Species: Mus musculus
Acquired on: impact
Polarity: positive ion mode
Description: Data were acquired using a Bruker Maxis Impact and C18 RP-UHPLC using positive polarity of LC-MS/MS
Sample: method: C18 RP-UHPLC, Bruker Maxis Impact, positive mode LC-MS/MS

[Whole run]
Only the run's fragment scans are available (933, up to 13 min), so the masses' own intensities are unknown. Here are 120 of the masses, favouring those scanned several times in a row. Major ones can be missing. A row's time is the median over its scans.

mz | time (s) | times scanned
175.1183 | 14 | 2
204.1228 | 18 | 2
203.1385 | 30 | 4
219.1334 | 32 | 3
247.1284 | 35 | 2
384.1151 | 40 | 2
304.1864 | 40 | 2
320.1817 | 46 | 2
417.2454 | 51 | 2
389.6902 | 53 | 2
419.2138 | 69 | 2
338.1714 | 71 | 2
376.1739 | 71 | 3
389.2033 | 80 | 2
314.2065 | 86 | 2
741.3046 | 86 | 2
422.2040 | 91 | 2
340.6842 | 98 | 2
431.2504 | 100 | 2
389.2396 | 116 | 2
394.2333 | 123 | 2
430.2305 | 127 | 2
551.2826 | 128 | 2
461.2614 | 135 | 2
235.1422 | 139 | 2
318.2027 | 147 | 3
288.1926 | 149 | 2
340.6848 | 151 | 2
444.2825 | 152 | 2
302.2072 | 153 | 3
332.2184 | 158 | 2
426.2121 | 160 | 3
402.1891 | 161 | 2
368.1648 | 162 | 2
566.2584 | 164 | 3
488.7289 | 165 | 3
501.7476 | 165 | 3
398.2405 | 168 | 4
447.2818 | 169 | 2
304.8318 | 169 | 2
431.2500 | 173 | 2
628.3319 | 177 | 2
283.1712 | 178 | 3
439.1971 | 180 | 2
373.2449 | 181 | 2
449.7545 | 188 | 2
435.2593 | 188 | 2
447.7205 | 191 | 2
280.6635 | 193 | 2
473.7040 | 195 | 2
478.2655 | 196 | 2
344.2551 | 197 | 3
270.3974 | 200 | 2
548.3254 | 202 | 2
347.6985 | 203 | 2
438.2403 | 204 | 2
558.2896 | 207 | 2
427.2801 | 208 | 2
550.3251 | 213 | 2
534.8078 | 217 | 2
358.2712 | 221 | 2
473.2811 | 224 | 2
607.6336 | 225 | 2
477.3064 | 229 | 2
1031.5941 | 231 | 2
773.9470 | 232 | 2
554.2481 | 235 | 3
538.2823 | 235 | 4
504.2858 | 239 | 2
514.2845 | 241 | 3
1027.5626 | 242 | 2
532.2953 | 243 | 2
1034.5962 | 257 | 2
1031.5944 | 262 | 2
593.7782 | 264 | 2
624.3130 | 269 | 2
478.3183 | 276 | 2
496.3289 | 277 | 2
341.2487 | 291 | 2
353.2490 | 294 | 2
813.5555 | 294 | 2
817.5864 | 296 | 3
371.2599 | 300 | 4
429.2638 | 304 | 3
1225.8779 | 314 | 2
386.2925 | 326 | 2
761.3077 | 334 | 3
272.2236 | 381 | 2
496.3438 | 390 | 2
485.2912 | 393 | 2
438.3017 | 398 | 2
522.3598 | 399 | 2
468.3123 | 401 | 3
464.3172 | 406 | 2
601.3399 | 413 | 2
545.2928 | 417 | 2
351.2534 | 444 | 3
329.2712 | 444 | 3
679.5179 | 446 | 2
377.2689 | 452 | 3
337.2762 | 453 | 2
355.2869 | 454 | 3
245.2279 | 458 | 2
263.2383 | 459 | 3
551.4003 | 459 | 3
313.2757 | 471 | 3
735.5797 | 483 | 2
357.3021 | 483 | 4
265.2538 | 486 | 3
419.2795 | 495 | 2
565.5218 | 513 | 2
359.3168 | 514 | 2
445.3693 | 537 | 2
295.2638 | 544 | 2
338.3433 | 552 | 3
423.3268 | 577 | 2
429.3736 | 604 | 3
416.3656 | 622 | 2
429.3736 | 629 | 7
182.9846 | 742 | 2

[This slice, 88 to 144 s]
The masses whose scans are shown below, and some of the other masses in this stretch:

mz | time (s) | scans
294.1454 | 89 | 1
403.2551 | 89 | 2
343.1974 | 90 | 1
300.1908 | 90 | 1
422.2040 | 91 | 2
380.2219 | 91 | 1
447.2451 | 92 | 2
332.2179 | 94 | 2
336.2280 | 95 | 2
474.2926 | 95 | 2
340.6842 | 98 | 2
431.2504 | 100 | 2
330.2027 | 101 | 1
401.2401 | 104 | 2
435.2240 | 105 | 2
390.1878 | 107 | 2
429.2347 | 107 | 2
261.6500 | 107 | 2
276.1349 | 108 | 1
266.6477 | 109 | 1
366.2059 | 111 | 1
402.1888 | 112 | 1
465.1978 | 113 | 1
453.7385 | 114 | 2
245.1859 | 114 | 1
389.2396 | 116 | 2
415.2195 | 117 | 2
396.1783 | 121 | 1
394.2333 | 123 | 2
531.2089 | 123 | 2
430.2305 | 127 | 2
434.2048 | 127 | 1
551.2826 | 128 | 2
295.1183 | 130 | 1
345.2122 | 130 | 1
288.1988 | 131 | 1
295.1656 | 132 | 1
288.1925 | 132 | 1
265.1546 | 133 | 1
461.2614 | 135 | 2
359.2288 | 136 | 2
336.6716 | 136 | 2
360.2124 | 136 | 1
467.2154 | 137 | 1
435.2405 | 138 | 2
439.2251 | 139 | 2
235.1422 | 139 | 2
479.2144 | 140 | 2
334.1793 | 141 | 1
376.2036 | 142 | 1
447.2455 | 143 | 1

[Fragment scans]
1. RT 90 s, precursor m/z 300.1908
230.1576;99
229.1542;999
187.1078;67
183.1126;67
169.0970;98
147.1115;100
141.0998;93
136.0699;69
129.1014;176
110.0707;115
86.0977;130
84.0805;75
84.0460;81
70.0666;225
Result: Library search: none. Formula: undetermined. Small ions: 86.0977 C5H12N+, 84.0805 C5H10N+, 84.0460 C4H6NO+, 70.0666 C4H8N+. Commonly read as 70.0666 (proline immonium), though other structures fit.

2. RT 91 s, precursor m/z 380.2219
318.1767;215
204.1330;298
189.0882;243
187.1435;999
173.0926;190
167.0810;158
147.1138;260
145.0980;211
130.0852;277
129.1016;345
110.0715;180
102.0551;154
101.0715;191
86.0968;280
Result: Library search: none. Formula candidates: C16H34N3O5S+ 0.09. Small ions: 102.0551 C4H8NO2+, 101.0715 C4H9N2O+, 86.0968 C5H12N+. Commonly read as 86.0968 (leucine or isoleucine immonium), though other structures fit.

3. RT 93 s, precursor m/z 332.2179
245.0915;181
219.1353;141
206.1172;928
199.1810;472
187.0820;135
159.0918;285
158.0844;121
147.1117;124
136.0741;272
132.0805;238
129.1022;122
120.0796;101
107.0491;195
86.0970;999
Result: Likely formula C15H29N3O5 ([M+H]+, ion C15H30N3O5+). A better scan would help confirm this.
Peak formulas, by exact mass: 86.0970: C5H12N+; 107.0491: C7H7O+; 129.1022: C6H13N2O+; 132.0805: C9H10N+; 159.0918: C10H11N2+; 199.1810: C11H23N2O+; 206.1172: C12H16NO2+; 219.1353: C9H19N2O4+

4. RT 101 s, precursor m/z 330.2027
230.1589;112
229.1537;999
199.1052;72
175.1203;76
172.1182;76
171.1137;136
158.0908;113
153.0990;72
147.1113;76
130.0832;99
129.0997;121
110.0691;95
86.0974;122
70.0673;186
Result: Likely formula C15H27N3O5 ([M+H]+, ion C15H28N3O5+). A better scan would help confirm this.
Ranked candidates for C15H27N3O5 [M+H]+: Thr-Pro-Ile, CCC(C)C(NC(=O)C1CCCN1C(=O)C(N)C(C)O)C(=O)O, p=0.13; Thr-Pro-Leu, CC(C)CC(NC(=O)C1CCCN1C(=O)C(N)C(C)O)C(=O)O, p=0.06; not listed, p=0.81
Peak formulas, by exact mass: 86.0974: C5H12N+; 171.1137: C8H15N2O2+; 229.1537: C11H21N2O3+

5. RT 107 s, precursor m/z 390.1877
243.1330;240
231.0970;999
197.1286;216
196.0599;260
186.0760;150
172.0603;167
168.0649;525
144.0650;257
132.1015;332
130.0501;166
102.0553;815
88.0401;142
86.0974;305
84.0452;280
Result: Likely formula C16H27N3O8 ([M+H]+, ion C16H28N3O8+).
Peak formulas, by exact mass: 84.0452: C4H6NO+; 86.0974: C5H12N+; 88.0401: C3H6NO2+; 102.0553: C4H8NO2+; 130.0501: C5H8NO3+; 132.1015: C6H14NO2+; 144.0650: C6H10NO3+; 168.0649: C8H10NO3+; 172.0603: C7H10NO4+; 186.0760: C8H12NO4+; 196.0599: C9H10NO4+; 197.1286: C10H17N2O2+; 231.0970: C9H15N2O5+; 243.1330: C11H19N2O4+

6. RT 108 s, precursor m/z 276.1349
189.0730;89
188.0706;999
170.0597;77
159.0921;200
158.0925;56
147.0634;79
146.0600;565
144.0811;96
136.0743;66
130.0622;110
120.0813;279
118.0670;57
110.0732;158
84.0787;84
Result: [M+H]+ of C14H17N3O3; a weak lead is Alanyl-tryptophan, CC(N)C(=O)NC(Cc1c[nH]c2ccccc12)C(=O)O or something close to it. Likely class: Carboxylic acids and derivatives.
Peak formulas, by exact mass: 130.0622: C4H8N3O2+; 144.0811: C10H10N+; 146.0600: C9H8NO+; 158.0925: C6H12N3O2+; 159.0921: C10H11N2+; 170.0597: C11H8NO+; 188.0706: C11H10NO2+

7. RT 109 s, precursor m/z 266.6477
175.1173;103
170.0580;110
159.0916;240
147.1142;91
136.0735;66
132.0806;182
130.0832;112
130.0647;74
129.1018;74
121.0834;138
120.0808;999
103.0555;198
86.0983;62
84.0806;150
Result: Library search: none. Formula: undetermined.

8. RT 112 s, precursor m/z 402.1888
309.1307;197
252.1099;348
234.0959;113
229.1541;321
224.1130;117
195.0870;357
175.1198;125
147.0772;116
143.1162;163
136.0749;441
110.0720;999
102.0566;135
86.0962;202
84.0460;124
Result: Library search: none. Formula candidates: C17H28N3O8+ 0.15. Small ions: 102.0566 C4H8NO2+, 86.0962 C5H12N+, 84.0460 C4H6NO+. Commonly read as 86.0962 (leucine or isoleucine immonium), though other structures fit.

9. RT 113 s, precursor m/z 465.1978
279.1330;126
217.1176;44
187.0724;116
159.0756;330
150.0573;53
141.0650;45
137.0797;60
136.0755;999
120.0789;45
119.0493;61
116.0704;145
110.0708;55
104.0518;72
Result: Likely formula C21H28N4O8 ([M+H]+, ion C21H29N4O8+).
Peak formulas, by exact mass: 110.0708: C5H8N3+; 116.0704: C5H10NO2+; 119.0493: C8H7O+; 136.0755: C8H10NO+; 141.0650: C6H9N2O2+; 159.0756: C6H11N2O3+; 187.0724: C7H11N2O4+; 217.1176: C9H17N2O4+

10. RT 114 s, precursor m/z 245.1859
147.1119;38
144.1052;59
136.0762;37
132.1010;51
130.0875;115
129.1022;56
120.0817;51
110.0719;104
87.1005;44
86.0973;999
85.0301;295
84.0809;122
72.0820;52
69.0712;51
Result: [M+H]+ of C12H24N2O3; a weak lead is Leucylleucine, CC(C)CC(N)C(=O)NC(CC(C)C)C(=O)O or something close to it. Likely class: Carboxylic acids and derivatives.
Peak formulas, by exact mass: 69.0712: C5H9+; 72.0820: C4H10N+; 84.0809: C5H10N+; 85.0301: C4H5O2+; 86.0973: C5H12N+; 129.1022: C6H13N2O+; 130.0875: C6H12NO2+; 132.1010: C6H14NO2+

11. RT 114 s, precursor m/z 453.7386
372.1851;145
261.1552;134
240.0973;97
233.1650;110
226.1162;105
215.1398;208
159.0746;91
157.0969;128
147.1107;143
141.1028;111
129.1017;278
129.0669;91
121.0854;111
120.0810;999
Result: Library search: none. Formula: undetermined.

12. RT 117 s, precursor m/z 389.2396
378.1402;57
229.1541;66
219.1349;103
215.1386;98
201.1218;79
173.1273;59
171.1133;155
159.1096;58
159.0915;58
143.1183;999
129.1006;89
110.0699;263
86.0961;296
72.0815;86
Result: Likely formula C17H32N4O6 ([M+H]+, ion C17H33N4O6+).
Peak formulas, by exact mass: 72.0815: C4H10N+; 86.0961: C5H12N+; 143.1183: C7H15N2O+; 159.0915: C10H11N2+; 171.1133: C8H15N2O2+; 215.1386: C10H19N2O3+; 219.1349: C9H19N2O4+; 229.1541: C11H21N2O3+

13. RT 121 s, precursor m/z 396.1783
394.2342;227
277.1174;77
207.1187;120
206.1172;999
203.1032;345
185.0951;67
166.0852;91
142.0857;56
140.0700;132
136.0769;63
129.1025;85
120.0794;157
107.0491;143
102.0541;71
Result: [M+H]+ of C18H25N3O7; a weak lead is Asp-Tyr-Val, CC(C)C(NC(=O)C(Cc1ccc(O)cc1)NC(=O)C(N)CC(=O)O)C(=O)O or something close to it. A better scan would help confirm this.
Peak formulas, by exact mass: 102.0541: C4H8NO2+; 107.0491: C7H7O+; 129.1025: C6H13N2O+; 136.0769: C8H10NO+; 140.0700: C7H10NO2+; 142.0857: C7H12NO2+; 203.1032: C8H15N2O4+; 206.1172: C12H16NO2+; 277.1174: C14H17N2O4+

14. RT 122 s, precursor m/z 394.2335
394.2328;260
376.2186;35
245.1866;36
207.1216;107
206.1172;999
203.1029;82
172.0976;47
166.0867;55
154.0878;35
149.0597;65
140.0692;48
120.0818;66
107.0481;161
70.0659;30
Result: Likely formula C20H31N3O5 ([M+H]+, ion C20H32N3O5+).
Ranked candidates for C20H31N3O5 [M+H]+: O=C(O)CCC(=O)NCCCCNCCCNC(=O)CCc1ccc(O)cc1 (in silico), p=0.23; not listed, p=0.77
Peak formulas, by exact mass: 149.0597: C9H9O2+; 166.0867: C9H12NO2+; 172.0976: C8H14NO3+; 203.1029: C8H15N2O4+; 206.1172: C12H16NO2+; 394.2328: precursor

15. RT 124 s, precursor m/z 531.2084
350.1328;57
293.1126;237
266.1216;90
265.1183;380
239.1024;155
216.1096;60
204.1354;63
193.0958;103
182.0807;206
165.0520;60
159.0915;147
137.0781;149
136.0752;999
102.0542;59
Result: Likely formula C25H30N4O9 ([M+H]+, ion C25H31N4O9+). Likely class: Polypeptides.
Ranked candidates for C25H30N4O9 [M+H]+: NC(Cc1ccc(O)cc1)C(=O)NC(CCC(=O)O)C(=O)NCC(=O)NC(Cc1ccc(O)cc1)C(=O)O (in silico), p=0.21; not listed, p=0.79
Peak formulas, by exact mass: 102.0542: C4H8NO2+; 136.0752: C8H10NO+; 159.0915: C10H11N2+; 165.0520: C4H9N2O5+; 182.0807: C9H12NO3+; 204.1354: C8H18N3O3+; 239.1024: C11H15N2O4+; 265.1183: C13H17N2O4+

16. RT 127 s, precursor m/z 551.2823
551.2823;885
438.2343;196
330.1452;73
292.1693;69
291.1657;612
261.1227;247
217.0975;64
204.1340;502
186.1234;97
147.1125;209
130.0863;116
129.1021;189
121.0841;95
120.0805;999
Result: Likely formula C25H38N6O8 ([M+H]+, ion C25H39N6O8+). Likely class: Polypeptides.
Ranked candidates for C25H38N6O8 [M+H]+: CC(=O)NC(C)C(=O)NC(Cc1ccccc1)C(=O)NC(CO)C(=O)NCC(=O)NC(CCCCN)C(=O)O (in silico), p=0.23; not listed, p=0.77
Peak formulas, by exact mass: 129.1021: C6H13N2O+; 130.0863: C6H12NO2+; 147.1125: C6H15N2O2+; 186.1234: C8H16N3O2+; 204.1340: C8H18N3O3+; 217.0975: C12H13N2O2+; 291.1657: C11H23N4O5+; 330.1452: C17H20N3O4+; 438.2343: C20H32N5O6+; 551.2823: precursor

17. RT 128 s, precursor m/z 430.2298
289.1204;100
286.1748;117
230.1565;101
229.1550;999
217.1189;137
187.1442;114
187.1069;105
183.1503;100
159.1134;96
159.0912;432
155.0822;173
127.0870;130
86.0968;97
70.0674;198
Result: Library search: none. Formula: undetermined. Small ions: 86.0968 C5H12N+.

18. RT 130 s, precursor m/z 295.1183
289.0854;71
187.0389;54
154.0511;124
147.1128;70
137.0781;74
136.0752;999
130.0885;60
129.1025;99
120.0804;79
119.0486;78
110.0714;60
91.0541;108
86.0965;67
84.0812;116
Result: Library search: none. Formula: undetermined. Small ions: 86.0965 C5H12N+, 84.0812 C5H10N+.

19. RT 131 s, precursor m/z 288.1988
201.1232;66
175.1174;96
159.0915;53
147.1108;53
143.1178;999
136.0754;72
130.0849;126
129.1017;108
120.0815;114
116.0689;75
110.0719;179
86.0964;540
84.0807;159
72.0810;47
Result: Tentative composition C18H26NO2+. The call may need more than this one scan.

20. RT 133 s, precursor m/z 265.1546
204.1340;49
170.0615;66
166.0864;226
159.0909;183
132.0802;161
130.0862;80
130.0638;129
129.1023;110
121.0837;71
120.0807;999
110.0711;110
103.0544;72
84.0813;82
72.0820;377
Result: Likely formula C14H20N2O3 ([M+H]+, ion C14H21N2O3+). Likely class: Carboxylic acids and derivatives.
Peak formulas, by exact mass: 72.0820: C4H10N+; 84.0813: C5H10N+; 103.0544: C8H7+; 129.1023: C6H13N2O+; 130.0862: C6H12NO2+; 132.0802: C9H10N+; 159.0909: C10H11N2+; 166.0864: C9H12NO2+; 170.0615: C11H8NO+

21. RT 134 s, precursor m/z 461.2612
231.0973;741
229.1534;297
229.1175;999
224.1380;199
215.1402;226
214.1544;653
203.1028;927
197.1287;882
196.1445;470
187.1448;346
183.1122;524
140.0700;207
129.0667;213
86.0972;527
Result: Tentative composition C20H37N4O8+.
Ranked candidates for C20H36N4O8 [M+H]+: CC(C)CC(N)C(=O)NC(C(=O)NC(CCC(=O)O)C(=O)NC(C(=O)O)C(C)C)C(C)O (in silico), p=0.11; CCC(C)C(N)C(=O)NC(C(=O)NC(CCC(=O)O)C(=O)NC(C(=O)O)C(C)C)C(C)O (in silico), p=0.03; not listed, p=0.86
Peak formulas, by exact mass: 86.0972: C5H12N+; 129.0667: C5H9N2O2+; 140.0700: C7H10NO2+; 183.1122: C9H15N2O2+; 187.1448: C9H19N2O2+; 196.1445: C10H18N3O+; 197.1287: C10H17N2O2+; 203.1028: C8H15N2O4+; 214.1544: C10H20N3O2+; 215.1402: C10H19N2O3+; 229.1175: C10H17N2O4+; 229.1534: C11H21N2O3+; 231.0973: C9H15N2O5+

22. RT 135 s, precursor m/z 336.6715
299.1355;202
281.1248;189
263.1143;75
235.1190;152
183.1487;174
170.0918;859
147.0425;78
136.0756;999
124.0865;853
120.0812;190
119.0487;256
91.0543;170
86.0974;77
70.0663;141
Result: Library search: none. Formula: undetermined. Small ions: 86.0974 C5H12N+, 70.0663 C4H8N+.

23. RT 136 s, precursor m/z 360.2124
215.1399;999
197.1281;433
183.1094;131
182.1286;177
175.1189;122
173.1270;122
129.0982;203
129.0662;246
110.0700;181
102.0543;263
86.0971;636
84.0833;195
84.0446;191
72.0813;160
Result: [M+H]+ of C16H29N3O6; a weak lead is Glu-Val-Leu, CC(C)CC(NC(=O)C(NC(=O)C(N)CCC(=O)O)C(C)C)C(=O)O or something close to it. A better scan would help confirm this.
Ranked candidates for C16H29N3O6 [M+H]+: Glu-Val-Leu, CC(C)CC(NC(=O)C(NC(=O)C(N)CCC(=O)O)C(C)C)C(=O)O, p=0.10; Glu-Leu-Val, CC(C)CC(NC(=O)C(N)CCC(=O)O)C(=O)NC(C(=O)O)C(C)C, p=0.08; Glu-Val-Ile, CCC(C)C(NC(=O)C(NC(=O)C(N)CCC(=O)O)C(C)C)C(=O)O, p=0.04; Glu-Ile-Val, CCC(C)C(NC(=O)C(N)CCC(=O)O)C(=O)NC(C(=O)O)C(C)C, p=0.03; not listed, p=0.75
Peak formulas, by exact mass: 72.0813: C4H10N+; 84.0446: C4H6NO+; 86.0971: C5H12N+; 102.0543: C4H8NO2+; 129.0662: C5H9N2O2+; 182.1286: C9H16N3O+; 197.1281: C10H17N2O2+; 215.1399: C10H19N2O3+

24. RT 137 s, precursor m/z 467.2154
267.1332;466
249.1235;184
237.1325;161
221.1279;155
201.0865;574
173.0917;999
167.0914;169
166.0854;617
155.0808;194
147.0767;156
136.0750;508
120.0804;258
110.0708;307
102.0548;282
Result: Likely formula C21H30N4O8 ([M+H]+, ion C21H31N4O8+). Likely class: Polypeptides.
Ranked candidates for C21H30N4O8 [M+H]+: CC(N)C(=O)NC(CCC(=O)O)C(=O)NC(C(=O)NC(Cc1ccccc1)C(=O)O)C(C)O, p=0.22; not listed, p=0.78
Peak formulas, by exact mass: 102.0548: C4H8NO2+; 110.0708: C5H8N3+; 136.0750: C8H10NO+; 147.0767: C5H11N2O3+; 155.0808: C7H11N2O2+; 173.0917: C7H13N2O3+; 201.0865: C8H13N2O4+; 221.1279: C12H17N2O2+; 249.1235: C13H17N2O3+; 267.1332: C13H19N2O4+

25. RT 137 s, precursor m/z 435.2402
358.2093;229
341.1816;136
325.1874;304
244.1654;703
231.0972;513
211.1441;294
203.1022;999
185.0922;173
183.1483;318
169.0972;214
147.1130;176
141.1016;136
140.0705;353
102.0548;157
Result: Likely magnesium adduct ion: MgC15H38N3O8Na+.

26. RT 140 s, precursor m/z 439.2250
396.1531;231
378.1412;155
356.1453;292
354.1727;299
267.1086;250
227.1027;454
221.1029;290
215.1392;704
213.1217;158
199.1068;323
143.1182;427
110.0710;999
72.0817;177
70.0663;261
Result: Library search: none. Formula: undetermined. Small ions: 72.0817 C4H10N+, 70.0663 C4H8N+. Commonly read as 70.0663 (proline immonium), though other structures fit.

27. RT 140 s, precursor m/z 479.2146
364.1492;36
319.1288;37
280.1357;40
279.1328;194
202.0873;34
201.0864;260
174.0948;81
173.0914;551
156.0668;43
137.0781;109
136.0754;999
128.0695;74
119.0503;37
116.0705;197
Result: Likely formula C22H30N4O8 ([M+H]+, ion C22H31N4O8+).
Peak formulas, by exact mass: 116.0705: C5H10NO2+; 136.0754: C8H10NO+; 156.0668: C7H10NO3+; 173.0914: C7H13N2O3+; 201.0864: C8H13N2O4+

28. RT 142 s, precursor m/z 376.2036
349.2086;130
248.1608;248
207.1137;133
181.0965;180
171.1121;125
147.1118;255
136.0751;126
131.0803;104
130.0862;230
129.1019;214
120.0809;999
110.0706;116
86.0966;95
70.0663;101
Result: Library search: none. Formula: undetermined. Small ions: 147.1118 C6H15N2O2+, 86.0966 C5H12N+, 70.0663 C4H8N+.

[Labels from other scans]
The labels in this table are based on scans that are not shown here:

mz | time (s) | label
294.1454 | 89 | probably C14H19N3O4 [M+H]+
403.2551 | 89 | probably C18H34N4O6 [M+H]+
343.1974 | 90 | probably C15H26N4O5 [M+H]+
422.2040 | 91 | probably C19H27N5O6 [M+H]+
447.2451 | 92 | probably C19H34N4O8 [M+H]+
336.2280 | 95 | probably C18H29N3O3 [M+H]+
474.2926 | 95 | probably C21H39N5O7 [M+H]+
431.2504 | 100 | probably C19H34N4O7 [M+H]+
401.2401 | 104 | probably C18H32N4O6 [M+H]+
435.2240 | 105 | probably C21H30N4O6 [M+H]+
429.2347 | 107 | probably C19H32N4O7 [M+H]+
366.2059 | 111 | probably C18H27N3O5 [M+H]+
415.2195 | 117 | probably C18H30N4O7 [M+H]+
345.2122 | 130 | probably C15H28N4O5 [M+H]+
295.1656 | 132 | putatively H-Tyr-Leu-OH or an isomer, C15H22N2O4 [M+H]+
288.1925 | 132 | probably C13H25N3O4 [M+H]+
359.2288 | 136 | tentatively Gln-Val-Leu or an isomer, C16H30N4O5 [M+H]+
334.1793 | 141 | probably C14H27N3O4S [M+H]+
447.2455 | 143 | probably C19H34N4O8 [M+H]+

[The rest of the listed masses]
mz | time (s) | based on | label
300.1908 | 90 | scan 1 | unknown
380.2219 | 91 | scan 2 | unknown
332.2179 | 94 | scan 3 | probably C15H29N3O5 [M+H]+
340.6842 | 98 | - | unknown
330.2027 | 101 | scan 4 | probably C15H27N3O5 [M+H]+
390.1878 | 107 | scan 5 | probably C16H27N3O8 [M+H]+
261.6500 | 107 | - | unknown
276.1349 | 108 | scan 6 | tentatively Alanyl-tryptophan or an isomer, C14H17N3O3 [M+H]+
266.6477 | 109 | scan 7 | unknown
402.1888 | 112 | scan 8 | unknown
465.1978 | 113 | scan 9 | probably C21H28N4O8 [M+H]+
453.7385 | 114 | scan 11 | unknown
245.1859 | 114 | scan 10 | tentatively Leucylleucine or an isomer, C12H24N2O3 [M+H]+
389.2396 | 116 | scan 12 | probably C17H32N4O6 [M+H]+
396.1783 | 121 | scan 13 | tentatively Asp-Tyr-Val or an isomer, C18H25N3O7 [M+H]+
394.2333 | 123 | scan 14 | probably C20H31N3O5 [M+H]+
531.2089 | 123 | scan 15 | probably C25H30N4O9 [M+H]+
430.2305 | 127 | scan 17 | unknown
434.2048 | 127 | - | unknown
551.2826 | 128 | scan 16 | probably C25H38N6O8 [M+H]+
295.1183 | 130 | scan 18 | unknown
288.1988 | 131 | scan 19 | tentatively C18H26NO2+
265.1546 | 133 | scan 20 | probably C14H20N2O3 [M+H]+
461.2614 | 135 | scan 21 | tentatively C20H37N4O8+
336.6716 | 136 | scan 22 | unknown
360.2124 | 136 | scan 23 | tentatively Glu-Val-Leu or an isomer, C16H29N3O6 [M+H]+
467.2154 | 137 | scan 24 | probably C21H30N4O8 [M+H]+
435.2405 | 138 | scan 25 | probably a magnesium adduct ion
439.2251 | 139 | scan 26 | unknown
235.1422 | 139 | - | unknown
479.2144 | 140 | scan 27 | probably C22H30N4O8 [M+H]+
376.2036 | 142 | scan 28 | unknown